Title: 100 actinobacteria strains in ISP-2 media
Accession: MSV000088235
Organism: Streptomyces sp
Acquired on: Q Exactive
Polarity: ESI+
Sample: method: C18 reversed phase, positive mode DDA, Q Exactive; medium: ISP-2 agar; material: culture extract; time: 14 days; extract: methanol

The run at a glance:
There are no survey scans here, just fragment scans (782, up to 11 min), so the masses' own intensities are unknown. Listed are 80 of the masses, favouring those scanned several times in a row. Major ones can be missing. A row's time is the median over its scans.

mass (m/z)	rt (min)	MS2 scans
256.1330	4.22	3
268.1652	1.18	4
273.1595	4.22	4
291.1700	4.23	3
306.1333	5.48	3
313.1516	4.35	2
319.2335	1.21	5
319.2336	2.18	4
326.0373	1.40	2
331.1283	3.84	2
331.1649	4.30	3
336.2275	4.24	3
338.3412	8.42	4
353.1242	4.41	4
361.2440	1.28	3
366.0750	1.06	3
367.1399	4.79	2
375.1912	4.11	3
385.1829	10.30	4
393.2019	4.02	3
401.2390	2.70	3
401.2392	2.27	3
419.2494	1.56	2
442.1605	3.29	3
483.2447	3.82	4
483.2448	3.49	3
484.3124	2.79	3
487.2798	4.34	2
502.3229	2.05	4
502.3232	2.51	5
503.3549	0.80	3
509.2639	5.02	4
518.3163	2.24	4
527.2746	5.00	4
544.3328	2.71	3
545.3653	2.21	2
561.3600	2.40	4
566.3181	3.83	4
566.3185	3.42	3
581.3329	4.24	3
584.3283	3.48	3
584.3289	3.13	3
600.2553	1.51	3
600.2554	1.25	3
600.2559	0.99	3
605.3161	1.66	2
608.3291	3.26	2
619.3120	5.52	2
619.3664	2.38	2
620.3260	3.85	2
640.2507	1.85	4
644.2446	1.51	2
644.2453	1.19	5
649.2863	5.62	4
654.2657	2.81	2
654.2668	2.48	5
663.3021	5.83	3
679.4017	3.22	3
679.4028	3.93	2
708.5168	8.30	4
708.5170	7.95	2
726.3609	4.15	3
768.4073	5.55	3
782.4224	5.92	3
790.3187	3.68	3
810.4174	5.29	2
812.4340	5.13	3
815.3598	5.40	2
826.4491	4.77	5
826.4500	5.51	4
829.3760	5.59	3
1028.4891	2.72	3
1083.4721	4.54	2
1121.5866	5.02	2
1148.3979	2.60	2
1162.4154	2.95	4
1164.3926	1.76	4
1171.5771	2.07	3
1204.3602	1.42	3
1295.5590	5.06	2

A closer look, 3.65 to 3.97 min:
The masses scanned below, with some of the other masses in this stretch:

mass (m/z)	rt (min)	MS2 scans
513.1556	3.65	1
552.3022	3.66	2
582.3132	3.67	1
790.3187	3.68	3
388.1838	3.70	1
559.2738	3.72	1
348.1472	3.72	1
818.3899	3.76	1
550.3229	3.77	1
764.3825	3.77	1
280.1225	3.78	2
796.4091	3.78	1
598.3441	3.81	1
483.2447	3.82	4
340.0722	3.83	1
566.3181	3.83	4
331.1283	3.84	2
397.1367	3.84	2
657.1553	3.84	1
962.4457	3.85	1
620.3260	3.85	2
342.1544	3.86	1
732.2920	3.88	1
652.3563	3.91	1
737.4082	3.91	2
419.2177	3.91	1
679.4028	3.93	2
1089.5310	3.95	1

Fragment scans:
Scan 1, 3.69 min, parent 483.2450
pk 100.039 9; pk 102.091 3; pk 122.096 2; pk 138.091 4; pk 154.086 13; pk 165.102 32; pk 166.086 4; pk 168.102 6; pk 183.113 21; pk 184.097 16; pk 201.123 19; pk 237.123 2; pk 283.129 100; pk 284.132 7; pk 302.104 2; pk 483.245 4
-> Tentative composition C22H35N4O8+. Estimated probability 0.57.
Peak assignments:
m/z 100.039 C4H6NO2+
m/z 138.091 C8H12NO+
m/z 154.086 C8H12NO2+
m/z 165.102 C9H13N2O+
m/z 166.086 C9H12NO2+
m/z 168.102 C9H14NO2+
m/z 183.113 C9H15N2O2+
m/z 184.097 C9H14NO3+
m/z 283.129 C13H19N2O5+
m/z 483.245 precursor

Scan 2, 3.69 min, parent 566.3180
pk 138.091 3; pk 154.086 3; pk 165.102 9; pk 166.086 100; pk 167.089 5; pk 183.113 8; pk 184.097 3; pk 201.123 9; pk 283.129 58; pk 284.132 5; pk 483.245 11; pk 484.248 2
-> Likely formula C27H40N4O8 ([M+NH4]+, ion C27H44N5O8+). This scan alone may not settle the call. Estimated probability 0.86.
Peak assignments:
m/z 165.102 C9H13N2O+
m/z 166.086 C9H12NO2+
m/z 183.113 C9H15N2O2+
m/z 283.129 C13H19N2O5+
m/z 483.245 C22H35N4O8+

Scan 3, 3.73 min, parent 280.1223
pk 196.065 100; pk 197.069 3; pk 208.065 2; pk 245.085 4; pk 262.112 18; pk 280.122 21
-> Likely formula C12H17N5OS ([M+H]+, ion C12H18N5OS+). Estimated probability 0.97.
Peak assignments:
m/z 196.065 C7H10N5S+
m/z 262.112 C12H16N5S+
m/z 280.122 precursor
Ranked candidates for C12H17N5OS [M+H]+:
CSc1nc(NCC=C(C)CO)c2c(ncn2C)n1, p=0.19
CSc1nc(NCC=C(C)CO)c2ncn(C)c2n1 (in silico), p=0.06
CSc1nc(N(C)CC=C(C)CO)c2[nH]cnc2n1 (in silico), p=0.04
something else, p=0.71

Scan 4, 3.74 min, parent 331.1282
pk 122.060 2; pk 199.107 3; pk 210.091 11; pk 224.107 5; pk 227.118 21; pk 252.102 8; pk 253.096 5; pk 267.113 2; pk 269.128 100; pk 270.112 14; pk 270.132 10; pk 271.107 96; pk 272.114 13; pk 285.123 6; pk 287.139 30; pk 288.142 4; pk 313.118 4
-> Likely formula C17H18N2O5 ([M+H]+, ion C17H19N2O5+). Estimated probability 0.93.
Peak assignments:
m/z 210.091 C14H12NO+
m/z 224.107 C15H14NO+
m/z 227.118 C14H15N2O+
m/z 252.102 C16H14NO2+
m/z 253.096 C15H13N2O2+
m/z 269.128 C16H17N2O2+
m/z 270.112 C16H16NO3+
m/z 271.107 C15H15N2O3+
m/z 285.123 C16H17N2O3+
m/z 287.139 C16H19N2O3+

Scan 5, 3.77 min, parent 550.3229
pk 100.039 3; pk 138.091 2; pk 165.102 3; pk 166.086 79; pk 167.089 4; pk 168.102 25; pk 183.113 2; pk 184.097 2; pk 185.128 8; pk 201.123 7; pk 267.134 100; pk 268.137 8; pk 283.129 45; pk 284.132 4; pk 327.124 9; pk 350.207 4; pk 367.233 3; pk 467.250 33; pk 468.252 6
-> Tentative composition C27H44N5O7+. Estimated probability 0.64.
Peak assignments:
m/z 166.086 C9H12NO2+
m/z 168.102 C9H14NO2+
m/z 185.128 C9H17N2O2+
m/z 267.134 C13H19N2O4+
m/z 283.129 C13H19N2O5+
m/z 467.250 C22H35N4O7+

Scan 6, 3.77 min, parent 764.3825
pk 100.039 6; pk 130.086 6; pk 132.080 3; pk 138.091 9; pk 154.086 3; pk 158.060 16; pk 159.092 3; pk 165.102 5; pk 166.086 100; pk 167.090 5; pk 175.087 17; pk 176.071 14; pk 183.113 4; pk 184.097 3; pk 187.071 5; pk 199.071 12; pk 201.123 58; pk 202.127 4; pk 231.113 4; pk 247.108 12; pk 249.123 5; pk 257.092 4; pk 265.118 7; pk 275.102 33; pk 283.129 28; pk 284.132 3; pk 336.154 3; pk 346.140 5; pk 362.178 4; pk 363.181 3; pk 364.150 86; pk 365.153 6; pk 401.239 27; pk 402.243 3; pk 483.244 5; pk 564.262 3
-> Small ions: 166.086 C9H12NO2+, 165.102 C9H13N2O+, 138.091 C8H12NO+, 130.086 C6H12NO2+, 100.039 C4H6NO2+.

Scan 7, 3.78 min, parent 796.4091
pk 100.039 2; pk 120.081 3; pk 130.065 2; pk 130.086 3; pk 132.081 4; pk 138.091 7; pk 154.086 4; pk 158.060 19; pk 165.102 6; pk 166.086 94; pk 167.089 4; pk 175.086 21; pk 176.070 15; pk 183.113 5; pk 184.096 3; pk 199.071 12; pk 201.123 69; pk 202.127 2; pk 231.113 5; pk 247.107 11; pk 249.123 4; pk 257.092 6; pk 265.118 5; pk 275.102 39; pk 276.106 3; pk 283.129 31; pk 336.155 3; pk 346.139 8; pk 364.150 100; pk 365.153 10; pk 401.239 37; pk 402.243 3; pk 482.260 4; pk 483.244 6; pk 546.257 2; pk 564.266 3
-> Small ions: 166.086 C9H12NO2+, 165.102 C9H13N2O+, 138.091 C8H12NO+.

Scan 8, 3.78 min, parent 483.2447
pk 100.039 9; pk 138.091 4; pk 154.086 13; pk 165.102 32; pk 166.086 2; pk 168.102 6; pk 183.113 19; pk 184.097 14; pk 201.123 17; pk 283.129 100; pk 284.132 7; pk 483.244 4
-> Tentative composition C22H35N4O8+. Estimated probability 0.57.
Peak assignments:
m/z 100.039 C4H6NO2+
m/z 154.086 C8H12NO2+
m/z 165.102 C9H13N2O+
m/z 168.102 C9H14NO2+
m/z 183.113 C9H15N2O2+
m/z 184.097 C9H14NO3+
m/z 283.129 C13H19N2O5+
m/z 483.244 precursor

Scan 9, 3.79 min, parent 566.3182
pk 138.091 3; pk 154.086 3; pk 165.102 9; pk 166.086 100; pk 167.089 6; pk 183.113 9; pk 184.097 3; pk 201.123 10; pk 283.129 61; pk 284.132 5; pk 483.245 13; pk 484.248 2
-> Likely formula C27H40N4O8 ([M+NH4]+, ion C27H44N5O8+). This scan alone may not settle the call. Estimated probability 0.92.
Peak assignments:
m/z 165.102 C9H13N2O+
m/z 166.086 C9H12NO2+
m/z 183.113 C9H15N2O2+
m/z 283.129 C13H19N2O5+
m/z 483.245 C22H35N4O8+

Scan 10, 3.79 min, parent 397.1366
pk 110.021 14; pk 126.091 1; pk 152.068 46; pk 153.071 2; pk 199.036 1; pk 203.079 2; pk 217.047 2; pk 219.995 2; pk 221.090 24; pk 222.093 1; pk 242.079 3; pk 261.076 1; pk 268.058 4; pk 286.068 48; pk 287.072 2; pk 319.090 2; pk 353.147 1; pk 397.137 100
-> Tentative composition C19H22N2NaO6+. Another ion of the same compound would help confirm this. Estimated probability 0.68.
Peak assignments:
m/z 110.021 C3H5NNaO2+
m/z 152.068 C6H11NNaO2+
m/z 203.079 C9H12N2NaO2+
m/z 217.047 C10H10NaO4+
m/z 221.090 C9H14N2NaO3+
m/z 242.079 C12H13NNaO3+
m/z 268.058 C13H11NNaO4+
m/z 286.068 C13H13NNaO5+
m/z 397.137 precursor

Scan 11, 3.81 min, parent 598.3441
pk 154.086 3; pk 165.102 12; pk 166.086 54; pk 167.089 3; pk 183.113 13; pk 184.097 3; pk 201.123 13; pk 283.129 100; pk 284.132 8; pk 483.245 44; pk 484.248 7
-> Candidate ion formulas, none certain: C28H48N5O9+ 0.78. If right, neutral C28H47N5O9, [M+H]+. Assuming C28H48N5O9+: assigned ions: 483.245 C22H35N4O8+, 283.129 C13H19N2O5+, 183.113 C9H15N2O2+, 166.086 C9H12NO2+, 165.102 C9H13N2O+.

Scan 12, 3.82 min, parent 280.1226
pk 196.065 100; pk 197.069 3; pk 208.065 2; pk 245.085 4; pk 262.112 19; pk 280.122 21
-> Likely formula C12H17N5OS ([M+H]+, ion C12H18N5OS+). Estimated probability 0.97.
Peak assignments:
m/z 196.065 C7H10N5S+
m/z 262.112 C12H16N5S+
m/z 280.122 precursor
Ranked candidates for C12H17N5OS [M+H]+:
CSc1nc(NCC=C(C)CO)c2c(ncn2C)n1, p=0.19
CSc1nc(NCC=C(C)CO)c2ncn(C)c2n1 (in silico), p=0.06
CSc1nc(N(C)CC=C(C)CO)c2[nH]cnc2n1 (in silico), p=0.04
something else, p=0.71

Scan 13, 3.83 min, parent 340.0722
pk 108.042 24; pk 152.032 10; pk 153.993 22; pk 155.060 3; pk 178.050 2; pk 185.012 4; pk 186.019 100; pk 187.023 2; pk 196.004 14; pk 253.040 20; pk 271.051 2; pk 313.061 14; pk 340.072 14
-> Precursor loses HCN to 313.061. Candidate ion formulas, none certain: C15H15N3NaO3S+ 0.23.

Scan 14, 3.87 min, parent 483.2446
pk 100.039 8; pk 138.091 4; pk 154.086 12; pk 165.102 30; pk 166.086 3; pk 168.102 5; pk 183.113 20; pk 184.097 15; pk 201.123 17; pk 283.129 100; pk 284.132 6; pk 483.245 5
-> Tentative composition C22H35N4O8+. Estimated probability 0.57.
Peak assignments:
m/z 100.039 C4H6NO2+
m/z 154.086 C8H12NO2+
m/z 165.102 C9H13N2O+
m/z 168.102 C9H14NO2+
m/z 183.113 C9H15N2O2+
m/z 184.097 C9H14NO3+
m/z 283.129 C13H19N2O5+
m/z 483.245 precursor

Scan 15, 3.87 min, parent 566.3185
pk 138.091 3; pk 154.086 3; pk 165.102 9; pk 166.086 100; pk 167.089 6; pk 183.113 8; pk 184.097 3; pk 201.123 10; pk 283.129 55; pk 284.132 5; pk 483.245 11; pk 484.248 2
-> Likely formula C27H40N4O8 ([M+NH4]+, ion C27H44N5O8+). This scan alone may not settle the call. Estimated probability 0.90.
Peak assignments:
m/z 165.102 C9H13N2O+
m/z 166.086 C9H12NO2+
m/z 183.113 C9H15N2O2+
m/z 283.129 C13H19N2O5+
m/z 483.245 C22H35N4O8+

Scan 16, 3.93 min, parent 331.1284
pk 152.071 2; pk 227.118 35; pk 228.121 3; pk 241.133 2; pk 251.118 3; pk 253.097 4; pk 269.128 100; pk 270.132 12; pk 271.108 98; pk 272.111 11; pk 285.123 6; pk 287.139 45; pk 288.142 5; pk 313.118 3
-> Likely formula C17H18N2O5 ([M+H]+, ion C17H19N2O5+). Estimated probability 0.92.
Peak assignments:
m/z 227.118 C14H15N2O+
m/z 269.128 C16H17N2O2+
m/z 271.108 C15H15N2O3+
m/z 285.123 C16H17N2O3+
m/z 287.139 C16H19N2O3+

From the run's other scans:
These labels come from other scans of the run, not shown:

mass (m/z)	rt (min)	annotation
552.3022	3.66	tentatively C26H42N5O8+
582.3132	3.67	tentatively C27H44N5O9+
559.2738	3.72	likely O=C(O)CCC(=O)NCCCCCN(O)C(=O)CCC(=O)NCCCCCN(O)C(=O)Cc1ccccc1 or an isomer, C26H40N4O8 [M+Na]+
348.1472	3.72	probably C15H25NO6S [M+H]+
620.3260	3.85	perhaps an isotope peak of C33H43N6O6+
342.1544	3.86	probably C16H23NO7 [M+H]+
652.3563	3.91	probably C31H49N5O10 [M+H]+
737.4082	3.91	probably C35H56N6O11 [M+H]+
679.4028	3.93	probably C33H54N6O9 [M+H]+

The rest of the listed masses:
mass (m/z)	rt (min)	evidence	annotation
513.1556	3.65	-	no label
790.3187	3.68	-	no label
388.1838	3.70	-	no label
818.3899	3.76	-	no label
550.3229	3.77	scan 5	tentatively C27H44N5O7+
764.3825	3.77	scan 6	no label
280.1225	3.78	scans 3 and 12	probably C12H17N5OS [M+H]+
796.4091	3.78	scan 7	no label
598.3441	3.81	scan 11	no label
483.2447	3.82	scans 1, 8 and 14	tentatively C22H35N4O8+
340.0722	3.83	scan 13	no label
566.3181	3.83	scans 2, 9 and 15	probably C27H40N4O8 [M+NH4]+
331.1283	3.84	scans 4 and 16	probably C17H18N2O5 [M+H]+
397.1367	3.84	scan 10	tentatively C19H22N2NaO6+
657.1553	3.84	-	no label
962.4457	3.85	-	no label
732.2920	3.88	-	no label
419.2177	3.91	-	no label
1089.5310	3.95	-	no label